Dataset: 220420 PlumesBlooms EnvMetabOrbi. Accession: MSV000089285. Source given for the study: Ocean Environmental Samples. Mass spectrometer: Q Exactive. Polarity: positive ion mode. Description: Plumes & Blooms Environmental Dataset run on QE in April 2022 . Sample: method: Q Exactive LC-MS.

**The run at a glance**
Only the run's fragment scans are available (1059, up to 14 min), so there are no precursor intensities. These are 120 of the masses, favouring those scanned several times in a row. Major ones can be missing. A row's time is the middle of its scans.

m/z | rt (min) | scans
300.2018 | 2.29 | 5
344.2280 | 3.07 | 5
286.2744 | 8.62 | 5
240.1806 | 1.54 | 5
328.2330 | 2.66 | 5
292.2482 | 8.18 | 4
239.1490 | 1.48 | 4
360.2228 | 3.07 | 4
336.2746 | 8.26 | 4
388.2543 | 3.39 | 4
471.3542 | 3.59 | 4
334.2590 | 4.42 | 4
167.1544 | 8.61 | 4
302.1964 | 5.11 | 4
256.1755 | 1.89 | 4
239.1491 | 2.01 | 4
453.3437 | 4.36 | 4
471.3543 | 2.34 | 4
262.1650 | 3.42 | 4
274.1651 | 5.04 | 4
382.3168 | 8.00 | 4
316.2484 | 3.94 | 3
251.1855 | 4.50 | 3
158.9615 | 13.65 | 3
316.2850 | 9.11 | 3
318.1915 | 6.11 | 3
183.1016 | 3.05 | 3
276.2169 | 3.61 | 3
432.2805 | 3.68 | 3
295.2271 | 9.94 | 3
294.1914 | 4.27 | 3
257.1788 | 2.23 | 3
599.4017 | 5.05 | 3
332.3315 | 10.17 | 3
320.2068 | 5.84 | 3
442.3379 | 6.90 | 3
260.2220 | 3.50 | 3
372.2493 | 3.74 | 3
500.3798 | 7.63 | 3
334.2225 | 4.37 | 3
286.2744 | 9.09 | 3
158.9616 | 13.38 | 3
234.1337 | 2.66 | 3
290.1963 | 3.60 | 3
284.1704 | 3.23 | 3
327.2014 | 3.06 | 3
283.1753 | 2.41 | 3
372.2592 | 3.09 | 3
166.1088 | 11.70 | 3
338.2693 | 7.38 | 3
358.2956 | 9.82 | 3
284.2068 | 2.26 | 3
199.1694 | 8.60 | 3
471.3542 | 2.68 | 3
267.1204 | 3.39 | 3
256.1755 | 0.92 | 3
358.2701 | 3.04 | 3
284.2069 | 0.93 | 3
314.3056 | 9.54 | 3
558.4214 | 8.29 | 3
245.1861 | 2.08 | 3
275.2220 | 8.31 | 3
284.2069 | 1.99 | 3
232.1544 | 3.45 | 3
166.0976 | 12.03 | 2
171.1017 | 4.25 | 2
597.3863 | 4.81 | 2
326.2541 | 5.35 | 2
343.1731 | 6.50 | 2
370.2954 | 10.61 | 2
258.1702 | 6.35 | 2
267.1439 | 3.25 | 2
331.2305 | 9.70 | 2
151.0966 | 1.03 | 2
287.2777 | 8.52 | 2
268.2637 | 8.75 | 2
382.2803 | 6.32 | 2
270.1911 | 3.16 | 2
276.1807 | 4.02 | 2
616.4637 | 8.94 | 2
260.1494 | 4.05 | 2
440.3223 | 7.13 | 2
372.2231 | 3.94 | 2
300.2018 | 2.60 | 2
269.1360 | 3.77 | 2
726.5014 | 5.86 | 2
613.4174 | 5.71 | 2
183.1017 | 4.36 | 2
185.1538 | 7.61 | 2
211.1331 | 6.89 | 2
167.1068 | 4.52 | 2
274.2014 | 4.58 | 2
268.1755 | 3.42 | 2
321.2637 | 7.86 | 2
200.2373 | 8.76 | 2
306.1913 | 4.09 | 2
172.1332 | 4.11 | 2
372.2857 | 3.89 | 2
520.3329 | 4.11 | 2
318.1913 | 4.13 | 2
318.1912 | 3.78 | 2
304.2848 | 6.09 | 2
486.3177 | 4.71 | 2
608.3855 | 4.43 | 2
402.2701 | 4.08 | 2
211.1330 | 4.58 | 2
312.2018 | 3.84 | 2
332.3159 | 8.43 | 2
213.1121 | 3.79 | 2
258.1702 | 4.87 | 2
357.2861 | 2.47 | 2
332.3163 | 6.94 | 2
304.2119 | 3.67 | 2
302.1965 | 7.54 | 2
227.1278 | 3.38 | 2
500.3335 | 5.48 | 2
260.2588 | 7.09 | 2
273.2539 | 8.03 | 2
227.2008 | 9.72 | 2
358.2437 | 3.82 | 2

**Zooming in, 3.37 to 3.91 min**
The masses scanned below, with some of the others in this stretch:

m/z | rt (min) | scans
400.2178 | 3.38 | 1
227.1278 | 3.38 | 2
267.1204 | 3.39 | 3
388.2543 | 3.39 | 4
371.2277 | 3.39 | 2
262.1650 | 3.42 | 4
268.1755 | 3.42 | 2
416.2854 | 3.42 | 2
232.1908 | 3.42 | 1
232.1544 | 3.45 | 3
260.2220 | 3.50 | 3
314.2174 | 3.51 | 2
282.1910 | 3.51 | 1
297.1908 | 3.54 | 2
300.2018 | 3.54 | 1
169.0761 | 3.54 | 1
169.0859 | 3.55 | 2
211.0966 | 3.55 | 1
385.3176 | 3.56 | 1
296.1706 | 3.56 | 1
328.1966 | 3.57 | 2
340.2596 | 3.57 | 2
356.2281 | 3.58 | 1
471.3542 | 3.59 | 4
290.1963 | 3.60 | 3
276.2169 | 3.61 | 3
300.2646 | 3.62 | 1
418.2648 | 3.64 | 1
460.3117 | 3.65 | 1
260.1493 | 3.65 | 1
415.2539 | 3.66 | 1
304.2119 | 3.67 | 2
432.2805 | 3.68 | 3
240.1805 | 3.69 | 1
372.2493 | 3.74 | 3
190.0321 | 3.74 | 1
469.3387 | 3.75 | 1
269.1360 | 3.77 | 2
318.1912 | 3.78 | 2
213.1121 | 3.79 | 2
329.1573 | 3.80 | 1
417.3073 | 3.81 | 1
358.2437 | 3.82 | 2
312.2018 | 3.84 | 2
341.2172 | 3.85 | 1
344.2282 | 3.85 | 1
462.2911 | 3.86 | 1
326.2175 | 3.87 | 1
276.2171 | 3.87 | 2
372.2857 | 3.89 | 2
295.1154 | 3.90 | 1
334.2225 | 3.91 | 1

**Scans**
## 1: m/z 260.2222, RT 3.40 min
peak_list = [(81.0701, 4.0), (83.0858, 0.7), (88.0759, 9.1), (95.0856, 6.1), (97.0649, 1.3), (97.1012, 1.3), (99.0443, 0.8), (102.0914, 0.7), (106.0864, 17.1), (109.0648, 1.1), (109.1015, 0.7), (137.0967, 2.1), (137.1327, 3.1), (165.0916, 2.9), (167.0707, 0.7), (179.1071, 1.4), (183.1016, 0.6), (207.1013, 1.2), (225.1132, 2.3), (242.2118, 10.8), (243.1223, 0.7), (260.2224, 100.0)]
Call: Peaks explained: 242.2118 C14H28NO2+, 137.1327 C10H17+, 106.0864 C4H12NO2+, 95.0856 C7H11+, 88.0759 C4H10NO+, 81.0701 C6H9+. The ion is C14H30NO3+. (p = 0.99)

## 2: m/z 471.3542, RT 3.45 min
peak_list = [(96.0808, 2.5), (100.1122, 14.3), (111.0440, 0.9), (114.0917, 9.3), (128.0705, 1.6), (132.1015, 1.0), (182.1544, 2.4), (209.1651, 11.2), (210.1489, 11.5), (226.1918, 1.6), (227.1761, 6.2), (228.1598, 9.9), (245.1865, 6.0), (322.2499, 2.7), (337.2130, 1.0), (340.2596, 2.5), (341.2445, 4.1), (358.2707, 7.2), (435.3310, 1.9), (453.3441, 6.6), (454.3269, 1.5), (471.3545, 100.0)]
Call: Assigned ions: 358.2707 C18H36N3O4+, 228.1598 C12H22NO3+, 210.1489 C12H20NO2+, 209.1651 C12H21N2O+, 114.0917 C6H12NO+, 100.1122 C6H14N+. Likely formula C24H46N4O5 ([M+H]+, ion C24H47N4O5+). (p = 0.97) Class: Fatty Acyls.

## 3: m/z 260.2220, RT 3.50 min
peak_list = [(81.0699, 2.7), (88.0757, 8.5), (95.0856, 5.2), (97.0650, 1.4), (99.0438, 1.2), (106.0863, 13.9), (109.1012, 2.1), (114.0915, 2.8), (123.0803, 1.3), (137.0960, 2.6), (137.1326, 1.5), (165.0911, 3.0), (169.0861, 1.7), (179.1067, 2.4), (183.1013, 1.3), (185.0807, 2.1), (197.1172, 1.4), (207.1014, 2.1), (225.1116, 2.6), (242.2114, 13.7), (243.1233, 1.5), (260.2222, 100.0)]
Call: Fragments: 242.2114 C14H28NO2+, 114.0915 C6H12NO+, 106.0863 C4H12NO2+, 95.0856 C7H11+, 88.0757 C4H10NO+, 81.0699 C6H9+. The ion is C14H30NO3+. (p = 0.99)

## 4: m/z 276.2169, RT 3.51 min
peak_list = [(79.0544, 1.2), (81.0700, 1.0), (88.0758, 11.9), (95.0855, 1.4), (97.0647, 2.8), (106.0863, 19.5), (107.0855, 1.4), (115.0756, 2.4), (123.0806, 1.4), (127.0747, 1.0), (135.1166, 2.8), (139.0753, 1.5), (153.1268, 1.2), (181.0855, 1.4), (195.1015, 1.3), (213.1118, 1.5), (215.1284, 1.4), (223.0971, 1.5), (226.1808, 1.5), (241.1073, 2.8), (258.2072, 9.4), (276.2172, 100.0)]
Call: Assigned ions: 258.2072 C14H28NO3+, 135.1166 C10H15+, 106.0863 C4H12NO2+, 88.0758 C4H10NO+. Likely formula C14H29NO4 ([M+H]+, ion C14H30NO4+). (p = 0.93) Class: Fatty Acyls.

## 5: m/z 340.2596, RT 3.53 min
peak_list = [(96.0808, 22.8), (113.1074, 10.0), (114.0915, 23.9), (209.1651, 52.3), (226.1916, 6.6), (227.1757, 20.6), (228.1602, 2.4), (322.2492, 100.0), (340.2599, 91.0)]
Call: Assigned product ions: 322.2492 C18H32N3O2+, 209.1651 C12H21N2O+. The ion is C18H34N3O3+. (p = 0.99) Class: Lactams.

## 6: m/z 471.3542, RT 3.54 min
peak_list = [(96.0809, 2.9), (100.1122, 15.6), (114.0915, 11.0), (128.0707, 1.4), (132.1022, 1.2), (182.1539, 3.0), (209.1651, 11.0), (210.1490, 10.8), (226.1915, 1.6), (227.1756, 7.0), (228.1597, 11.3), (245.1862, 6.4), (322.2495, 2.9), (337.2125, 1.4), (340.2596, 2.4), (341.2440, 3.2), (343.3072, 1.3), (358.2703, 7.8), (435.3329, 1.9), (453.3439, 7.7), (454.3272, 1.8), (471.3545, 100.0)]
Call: Fragment formulas: 228.1597 C12H22NO3+, 100.1122 C6H14N+. Likely formula C24H46N4O5 ([M+H]+, ion C24H47N4O5+). (p = 0.97) Class: Fatty Acyls.

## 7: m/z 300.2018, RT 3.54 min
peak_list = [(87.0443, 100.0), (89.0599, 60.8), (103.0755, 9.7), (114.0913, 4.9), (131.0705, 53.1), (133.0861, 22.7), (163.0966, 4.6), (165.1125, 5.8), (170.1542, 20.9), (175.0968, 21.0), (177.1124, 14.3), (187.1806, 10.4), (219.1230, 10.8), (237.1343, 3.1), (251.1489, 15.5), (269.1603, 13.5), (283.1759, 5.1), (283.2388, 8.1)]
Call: Fragment formulas: 133.0861 C6H13O3+, 131.0705 C6H11O3+, 89.0599 C4H9O2+, 87.0443 C4H7O2+. The ion is C12H30NO7+. (p = 1.00) Class: Organooxygen compounds.

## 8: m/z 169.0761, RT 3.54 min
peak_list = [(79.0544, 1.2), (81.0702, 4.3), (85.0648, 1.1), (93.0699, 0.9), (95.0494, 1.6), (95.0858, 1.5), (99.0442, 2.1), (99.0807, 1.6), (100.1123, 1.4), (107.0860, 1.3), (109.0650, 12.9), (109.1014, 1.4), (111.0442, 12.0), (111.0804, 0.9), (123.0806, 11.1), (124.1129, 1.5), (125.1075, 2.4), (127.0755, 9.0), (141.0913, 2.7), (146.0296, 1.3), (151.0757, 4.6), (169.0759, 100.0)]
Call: By mass alone: 109.1014 C8H13+, 95.0858 C7H11+, 93.0699 C7H9+, 79.0544 C6H7+. No formula scored well. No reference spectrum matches.

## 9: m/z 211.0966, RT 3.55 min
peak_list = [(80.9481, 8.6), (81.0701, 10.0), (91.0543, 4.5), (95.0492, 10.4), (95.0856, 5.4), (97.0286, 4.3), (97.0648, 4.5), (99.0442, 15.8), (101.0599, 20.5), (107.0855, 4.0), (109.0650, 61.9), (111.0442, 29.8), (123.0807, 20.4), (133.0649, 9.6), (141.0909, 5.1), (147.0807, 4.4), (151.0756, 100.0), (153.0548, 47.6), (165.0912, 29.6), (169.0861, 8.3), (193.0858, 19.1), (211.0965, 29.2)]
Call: Fragments: 153.0548 C8H9O3+, 151.0756 C9H11O2+, 109.0650 C7H9O+. Likely formula C11H14O4 ([M+H]+, ion C11H15O4+). (p = 0.95)

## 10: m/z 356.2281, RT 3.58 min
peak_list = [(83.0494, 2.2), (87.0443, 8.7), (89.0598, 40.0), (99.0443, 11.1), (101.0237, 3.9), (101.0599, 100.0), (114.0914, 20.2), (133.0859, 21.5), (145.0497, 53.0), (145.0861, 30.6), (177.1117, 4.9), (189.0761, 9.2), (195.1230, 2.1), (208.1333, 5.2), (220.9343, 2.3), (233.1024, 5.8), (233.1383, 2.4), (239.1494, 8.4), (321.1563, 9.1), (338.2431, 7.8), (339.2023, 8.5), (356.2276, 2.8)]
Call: Assigned ions: 145.0497 C6H9O4+, 101.0599 C5H9O2+, 89.0598 C4H9O2+. The ion is C15H34NO8+. (p = 1.00)

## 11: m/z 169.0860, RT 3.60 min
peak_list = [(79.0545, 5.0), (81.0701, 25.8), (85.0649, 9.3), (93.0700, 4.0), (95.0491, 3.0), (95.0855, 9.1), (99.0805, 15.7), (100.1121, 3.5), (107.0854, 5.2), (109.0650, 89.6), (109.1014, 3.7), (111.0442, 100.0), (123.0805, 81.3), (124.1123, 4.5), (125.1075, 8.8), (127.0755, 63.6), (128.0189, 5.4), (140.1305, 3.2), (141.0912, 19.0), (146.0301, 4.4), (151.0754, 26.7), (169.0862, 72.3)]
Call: Assigned ions: 151.0754 C9H11O2+, 127.0755 C7H11O2+, 123.0805 C8H11O+, 111.0442 C6H7O2+, 109.0650 C7H9O+, 81.0701 C6H9+. The ion is C9H13O3+. (p = 1.00)

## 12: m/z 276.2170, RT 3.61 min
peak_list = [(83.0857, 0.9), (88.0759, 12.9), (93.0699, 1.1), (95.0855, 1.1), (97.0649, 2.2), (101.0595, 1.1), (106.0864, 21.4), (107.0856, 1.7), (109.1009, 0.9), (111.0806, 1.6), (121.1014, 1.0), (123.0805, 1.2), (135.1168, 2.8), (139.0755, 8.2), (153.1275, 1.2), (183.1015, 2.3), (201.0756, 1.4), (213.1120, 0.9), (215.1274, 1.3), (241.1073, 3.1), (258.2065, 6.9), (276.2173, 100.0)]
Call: Assigned ions: 139.0755 C8H11O2+, 106.0864 C4H12NO2+, 88.0759 C4H10NO+. Likely formula C14H29NO4 ([M+H]+, ion C14H30NO4+). (p = 0.94) Class: Fatty Acyls.

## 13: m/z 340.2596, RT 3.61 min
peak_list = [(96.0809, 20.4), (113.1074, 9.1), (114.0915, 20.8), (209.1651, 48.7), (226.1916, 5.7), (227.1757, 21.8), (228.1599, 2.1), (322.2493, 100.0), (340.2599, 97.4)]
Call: Peaks explained: 322.2493 C18H32N3O2+, 227.1757 C12H23N2O2+, 209.1651 C12H21N2O+, 114.0915 C6H12NO+, 113.1074 C6H13N2+, 96.0809 C6H10N+. The ion is C18H34N3O3+. (p = 0.99) Class: Lactams.

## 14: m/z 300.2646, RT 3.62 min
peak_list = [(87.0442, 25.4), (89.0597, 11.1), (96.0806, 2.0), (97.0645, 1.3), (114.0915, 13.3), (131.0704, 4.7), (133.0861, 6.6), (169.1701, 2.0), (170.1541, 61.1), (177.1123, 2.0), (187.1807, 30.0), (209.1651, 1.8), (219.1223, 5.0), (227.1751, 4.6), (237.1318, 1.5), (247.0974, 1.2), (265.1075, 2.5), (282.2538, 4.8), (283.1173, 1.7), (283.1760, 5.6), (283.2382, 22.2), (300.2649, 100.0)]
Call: Peaks explained: 187.1807 C10H23N2O+, 170.1541 C10H20NO+. Likely formula C16H33N3O2 ([M+H]+, ion C16H34N3O2+). (p = 0.94)

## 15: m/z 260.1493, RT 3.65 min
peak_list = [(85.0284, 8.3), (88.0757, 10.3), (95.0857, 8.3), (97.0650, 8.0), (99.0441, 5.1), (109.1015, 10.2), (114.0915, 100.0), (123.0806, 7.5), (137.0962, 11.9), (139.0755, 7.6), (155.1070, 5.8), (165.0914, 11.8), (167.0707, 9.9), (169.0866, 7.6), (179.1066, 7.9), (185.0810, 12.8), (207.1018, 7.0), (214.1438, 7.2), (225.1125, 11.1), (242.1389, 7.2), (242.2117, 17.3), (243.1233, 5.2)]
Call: Fragments: 185.0810 C9H13O4+, 165.0914 C10H13O2+, 137.0962 C9H13O+, 114.0915 C6H12NO+. Likely formula C12H21NO5 ([M+H]+, ion C12H22NO5+). (p = 0.86)

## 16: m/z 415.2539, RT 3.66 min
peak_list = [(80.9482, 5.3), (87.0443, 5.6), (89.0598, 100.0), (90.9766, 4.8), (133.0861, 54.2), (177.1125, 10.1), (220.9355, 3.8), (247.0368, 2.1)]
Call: Assigned ions: 177.1125 C8H17O4+, 133.0861 C6H13O3+, 89.0598 C4H9O2+. C18H38O10, seen as [M+H]+; assigned to Nonaethylene glycol, OCCOCCOCCOCCOCCOCCOCCOCCOCCO. (p = 0.91). Class: Organooxygen compounds.
Chance of each structure for C18H38O10 [M+H]+: 91% Nonaethylene glycol, OCCOCCOCCOCCOCCOCCOCCOCCOCCO | 9% something else

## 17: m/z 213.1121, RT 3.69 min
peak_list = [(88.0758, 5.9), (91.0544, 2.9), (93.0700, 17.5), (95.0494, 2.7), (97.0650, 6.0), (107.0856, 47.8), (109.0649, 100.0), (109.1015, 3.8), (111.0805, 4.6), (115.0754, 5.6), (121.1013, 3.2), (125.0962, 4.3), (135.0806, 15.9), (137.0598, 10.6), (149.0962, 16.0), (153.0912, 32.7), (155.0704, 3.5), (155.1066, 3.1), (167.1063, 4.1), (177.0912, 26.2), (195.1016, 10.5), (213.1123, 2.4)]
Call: Fragments: 153.0912 C9H13O2+, 109.0649 C7H9O+, 107.0856 C8H11+. The ion is C11H17O4+. (p = 1.00)

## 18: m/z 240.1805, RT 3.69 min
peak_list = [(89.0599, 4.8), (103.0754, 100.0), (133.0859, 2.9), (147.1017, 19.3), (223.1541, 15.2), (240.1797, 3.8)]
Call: Assigned ions: 223.1541 C10H23O5+, 147.1017 C7H15O3+, 103.0754 C5H11O2+, 89.0599 C4H9O2+. C10H22O5, seen as [M+NH4]+; assigned to Tetraglyme, COCCOCCOCCOCCOC. (p = 0.97).
Chance of each structure for C10H22O5 [M+NH4]+: 97% Tetraglyme, COCCOCCOCCOCCOC | 3% something else

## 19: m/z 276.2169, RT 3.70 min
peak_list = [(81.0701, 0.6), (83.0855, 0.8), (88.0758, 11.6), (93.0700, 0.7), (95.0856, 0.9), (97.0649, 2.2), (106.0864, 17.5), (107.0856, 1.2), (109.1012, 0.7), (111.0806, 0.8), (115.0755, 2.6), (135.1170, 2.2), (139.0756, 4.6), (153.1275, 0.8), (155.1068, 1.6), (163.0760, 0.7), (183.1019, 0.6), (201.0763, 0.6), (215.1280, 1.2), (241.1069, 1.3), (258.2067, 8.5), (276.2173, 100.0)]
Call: Fragments: 258.2067 C14H28NO3+, 139.0756 C8H11O2+, 135.1170 C10H15+, 115.0755 C6H11O2+, 106.0864 C4H12NO2+, 88.0758 C4H10NO+. Likely formula C14H29NO4 ([M+H]+, ion C14H30NO4+). (p = 0.95) Class: Fatty Acyls.

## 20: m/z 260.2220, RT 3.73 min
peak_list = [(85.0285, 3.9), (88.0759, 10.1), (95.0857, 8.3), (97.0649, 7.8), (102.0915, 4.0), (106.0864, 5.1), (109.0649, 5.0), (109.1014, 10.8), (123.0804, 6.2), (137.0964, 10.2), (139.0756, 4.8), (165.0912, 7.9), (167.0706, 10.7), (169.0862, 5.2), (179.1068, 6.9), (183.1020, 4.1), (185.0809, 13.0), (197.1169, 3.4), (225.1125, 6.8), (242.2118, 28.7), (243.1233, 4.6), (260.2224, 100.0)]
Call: Neutral losses: H2O to 242.2118. Assigned product ions: 242.2118 C14H28NO2+, 109.1014 C8H13+. Tentative composition C14H30NO3+. (p = 0.84)

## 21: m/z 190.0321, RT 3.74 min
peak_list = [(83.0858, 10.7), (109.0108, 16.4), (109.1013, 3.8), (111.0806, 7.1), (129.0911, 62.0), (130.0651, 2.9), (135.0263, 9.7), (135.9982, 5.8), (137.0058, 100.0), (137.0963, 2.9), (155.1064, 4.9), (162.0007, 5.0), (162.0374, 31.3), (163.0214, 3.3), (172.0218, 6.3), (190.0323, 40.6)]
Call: Assigned product ions: 162.0374 C9H8NS+, 137.0058 C7H5OS+, 135.0263 C8H7S+, 109.0108 C6H5S+. The ion is C10H8NOS+. (p = 0.99).
Chance of each structure for C10H9NO2S [M+H-H2O]+: 9% 2-(2-cyanoethylsulfanyl)benzoic acid, N#CCCSc1ccccc1C(=O)O | 3% 2-(1-cyanoethylsulfanyl)benzoic acid, CC(C#N)Sc1ccccc1C(=O)O | 88% something else

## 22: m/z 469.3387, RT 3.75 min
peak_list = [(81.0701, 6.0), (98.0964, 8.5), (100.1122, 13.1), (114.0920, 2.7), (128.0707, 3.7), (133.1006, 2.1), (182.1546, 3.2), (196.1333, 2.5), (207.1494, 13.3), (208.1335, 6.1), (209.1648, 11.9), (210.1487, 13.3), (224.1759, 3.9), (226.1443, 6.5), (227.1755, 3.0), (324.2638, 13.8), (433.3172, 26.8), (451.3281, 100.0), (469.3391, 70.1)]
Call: Fragment formulas: 451.3281 C24H43N4O4+, 433.3172 C24H41N4O3+, 210.1487 C12H20NO2+, 207.1494 C12H19N2O+. Likely formula C24H44N4O5 ([M+H]+, ion C24H45N4O5+). (p = 0.96) Class: Lactams.

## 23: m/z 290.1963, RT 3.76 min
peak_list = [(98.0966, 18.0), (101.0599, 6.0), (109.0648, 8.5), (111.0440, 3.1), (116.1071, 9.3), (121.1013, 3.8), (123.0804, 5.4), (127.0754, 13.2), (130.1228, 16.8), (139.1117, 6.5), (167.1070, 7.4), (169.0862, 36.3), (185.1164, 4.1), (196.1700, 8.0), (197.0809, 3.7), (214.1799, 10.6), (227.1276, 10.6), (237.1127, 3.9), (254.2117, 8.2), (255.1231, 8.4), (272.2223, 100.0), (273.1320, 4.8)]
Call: Assigned product ions: 130.1228 C7H16NO+, 127.0754 C7H11O2+, 98.0966 C6H12N+. Tentative composition C14H28NO5+.

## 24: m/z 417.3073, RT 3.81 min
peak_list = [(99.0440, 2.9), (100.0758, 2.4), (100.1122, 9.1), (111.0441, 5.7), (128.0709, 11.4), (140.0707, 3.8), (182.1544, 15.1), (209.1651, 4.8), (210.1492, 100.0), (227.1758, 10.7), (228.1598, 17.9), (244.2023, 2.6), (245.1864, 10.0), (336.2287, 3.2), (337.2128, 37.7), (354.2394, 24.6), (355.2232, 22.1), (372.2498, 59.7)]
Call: Neutral losses: C2H7N to 372.2498. By mass alone: 128.0709 C6H10NO2+, 111.0441 C6H7O2+, 100.1122 C6H14N+. Formula candidates: C20H41N4O5+ 0.21. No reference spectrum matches.

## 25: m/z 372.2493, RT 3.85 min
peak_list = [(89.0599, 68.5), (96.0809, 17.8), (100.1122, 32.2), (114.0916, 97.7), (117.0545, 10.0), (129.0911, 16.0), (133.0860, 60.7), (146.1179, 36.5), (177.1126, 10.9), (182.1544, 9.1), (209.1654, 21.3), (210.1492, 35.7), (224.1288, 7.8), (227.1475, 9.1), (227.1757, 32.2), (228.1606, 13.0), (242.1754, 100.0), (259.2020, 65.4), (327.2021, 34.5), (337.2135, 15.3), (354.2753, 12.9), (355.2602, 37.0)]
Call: The ion is C18H34N3O5+. (p = 0.98)

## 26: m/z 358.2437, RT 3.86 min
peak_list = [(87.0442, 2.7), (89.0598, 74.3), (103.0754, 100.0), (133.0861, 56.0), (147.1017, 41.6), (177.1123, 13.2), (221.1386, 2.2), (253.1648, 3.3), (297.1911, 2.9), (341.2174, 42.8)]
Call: Neutral losses: NH3 to 341.2174. Assigned product ions: 341.2174 C15H33O8+, 133.0861 C6H13O3+, 103.0754 C5H11O2+, 89.0598 C4H9O2+. [M+NH4]+ of C15H32O8, probably COCCOCCOCCOCCOCCOCCOCCO. (p = 0.76). Class: Organooxygen compounds.
Chance of each structure for C15H32O8 [M+NH4]+: 76% COCCOCCOCCOCCOCCOCCOCCO | 24% something else

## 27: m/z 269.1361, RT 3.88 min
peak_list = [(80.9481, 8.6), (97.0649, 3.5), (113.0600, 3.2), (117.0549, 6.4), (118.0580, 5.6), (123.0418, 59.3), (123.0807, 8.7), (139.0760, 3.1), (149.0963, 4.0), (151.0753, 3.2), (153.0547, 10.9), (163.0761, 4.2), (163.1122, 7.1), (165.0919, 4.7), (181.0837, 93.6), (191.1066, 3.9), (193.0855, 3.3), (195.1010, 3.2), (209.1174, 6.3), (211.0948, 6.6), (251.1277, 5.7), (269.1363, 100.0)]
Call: Peaks explained: 211.0948 C9H16NaO4+, 181.0837 C8H14NaO3+, 163.1122 C11H15O+, 123.0807 C8H11O+, 123.0418 C5H8NaO2+, 117.0549 C5H9O3+. Likely formula C12H22O5 ([M+Na]+, ion C12H22NaO5+). (p = 0.92)

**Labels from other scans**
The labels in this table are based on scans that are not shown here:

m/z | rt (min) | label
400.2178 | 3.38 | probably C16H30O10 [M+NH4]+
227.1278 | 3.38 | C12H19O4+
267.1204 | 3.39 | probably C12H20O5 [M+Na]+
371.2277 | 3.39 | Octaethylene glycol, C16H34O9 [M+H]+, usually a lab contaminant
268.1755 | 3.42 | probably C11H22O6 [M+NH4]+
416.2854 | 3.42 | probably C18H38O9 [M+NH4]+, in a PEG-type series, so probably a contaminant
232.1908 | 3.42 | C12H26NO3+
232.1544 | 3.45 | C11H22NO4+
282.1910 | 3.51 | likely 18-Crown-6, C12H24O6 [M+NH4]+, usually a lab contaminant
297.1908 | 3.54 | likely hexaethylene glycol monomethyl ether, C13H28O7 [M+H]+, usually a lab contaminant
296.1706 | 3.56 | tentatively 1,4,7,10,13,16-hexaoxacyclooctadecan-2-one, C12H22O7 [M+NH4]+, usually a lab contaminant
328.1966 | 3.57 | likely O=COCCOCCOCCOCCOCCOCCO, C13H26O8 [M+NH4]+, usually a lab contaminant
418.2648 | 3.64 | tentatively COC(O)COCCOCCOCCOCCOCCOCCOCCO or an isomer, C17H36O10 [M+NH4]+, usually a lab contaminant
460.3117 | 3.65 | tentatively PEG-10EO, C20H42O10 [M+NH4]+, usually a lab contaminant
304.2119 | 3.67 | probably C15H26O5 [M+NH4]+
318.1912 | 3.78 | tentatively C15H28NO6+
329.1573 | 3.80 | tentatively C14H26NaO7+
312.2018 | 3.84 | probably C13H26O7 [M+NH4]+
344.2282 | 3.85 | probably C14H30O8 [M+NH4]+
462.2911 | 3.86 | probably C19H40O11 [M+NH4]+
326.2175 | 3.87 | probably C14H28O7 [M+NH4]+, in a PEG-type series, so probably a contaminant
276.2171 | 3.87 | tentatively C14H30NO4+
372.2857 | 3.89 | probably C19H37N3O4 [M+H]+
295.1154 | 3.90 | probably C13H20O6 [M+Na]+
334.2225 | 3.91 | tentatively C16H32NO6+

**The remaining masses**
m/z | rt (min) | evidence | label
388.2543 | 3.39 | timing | probably [M+NH4]+ of the molecule that gives 371.2277 (Octaethylene glycol), usually a lab contaminant
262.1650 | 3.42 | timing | probably [M+NH4]+ of the molecule that gives 267.1204 (C12H20O5)
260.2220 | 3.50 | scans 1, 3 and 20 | C14H30NO3+
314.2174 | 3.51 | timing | probably [M+NH4]+ of the molecule that gives 297.1908 (likely hexaethylene glycol monomethyl ether), usually a lab contaminant
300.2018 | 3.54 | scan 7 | C12H30NO7+
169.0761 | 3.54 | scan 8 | unassigned
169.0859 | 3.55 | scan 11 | C9H13O3+
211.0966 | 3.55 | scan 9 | probably C11H14O4 [M+H]+
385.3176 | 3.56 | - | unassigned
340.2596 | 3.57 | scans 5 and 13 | C18H34N3O3+
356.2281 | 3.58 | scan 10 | C15H34NO8+
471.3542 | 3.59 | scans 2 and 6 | probably C24H46N4O5 [M+H]+
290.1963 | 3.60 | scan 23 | tentatively C14H28NO5+
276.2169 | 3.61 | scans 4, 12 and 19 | probably C14H29NO4 [M+H]+
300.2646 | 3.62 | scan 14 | probably C16H33N3O2 [M+H]+
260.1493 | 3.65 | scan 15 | probably C12H21NO5 [M+H]+
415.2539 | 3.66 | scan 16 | Nonaethylene glycol, C18H38O10 [M+H]+, usually a lab contaminant
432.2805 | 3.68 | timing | probably [M+NH4]+ of the molecule that gives 415.2539 (Nonaethylene glycol), usually a lab contaminant
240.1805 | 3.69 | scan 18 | Tetraglyme, C10H22O5 [M+NH4]+, usually a lab contaminant
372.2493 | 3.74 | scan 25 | C18H34N3O5+
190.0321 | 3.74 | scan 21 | C10H8NOS+
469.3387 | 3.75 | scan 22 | probably C24H44N4O5 [M+H]+
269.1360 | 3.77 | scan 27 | probably C12H22O5 [M+Na]+
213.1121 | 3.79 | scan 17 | C11H17O4+
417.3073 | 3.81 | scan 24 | unassigned
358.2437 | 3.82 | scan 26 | likely COCCOCCOCCOCCOCCOCCOCCO, C15H32O8 [M+NH4]+, usually a lab contaminant
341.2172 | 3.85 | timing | probably [M+H]+ of the molecule that gives 358.2437 (likely COCCOCCOCCOCCOCCOCCOCCO), usually a lab contaminant

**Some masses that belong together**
- At 3.39 min, 2 masses probably come from one molecule, C12H20O5: 267.1204 [M+Na]+ and 262.1650 [M+NH4]+.
- At 3.39 min, 2 masses probably come from one molecule, Octaethylene glycol (C16H34O9), usually a lab contaminant: 371.2277 [M+H]+ and 388.2543 [M+NH4]+.
- At 3.54 min, 2 masses probably come from one molecule, likely hexaethylene glycol monomethyl ether (C13H28O7), usually a lab contaminant: 297.1908 [M+H]+ and 314.2174 [M+NH4]+.
- At 3.66 min, 2 masses probably come from one molecule, Nonaethylene glycol (C18H38O10), usually a lab contaminant: 415.2539 [M+H]+ and 432.2805 [M+NH4]+.
- At 3.82 min, 2 masses probably come from one molecule, likely COCCOCCOCCOCCOCCOCCOCCO (C15H32O8), usually a lab contaminant: 358.2437 [M+NH4]+ and 341.2172 [M+H]+.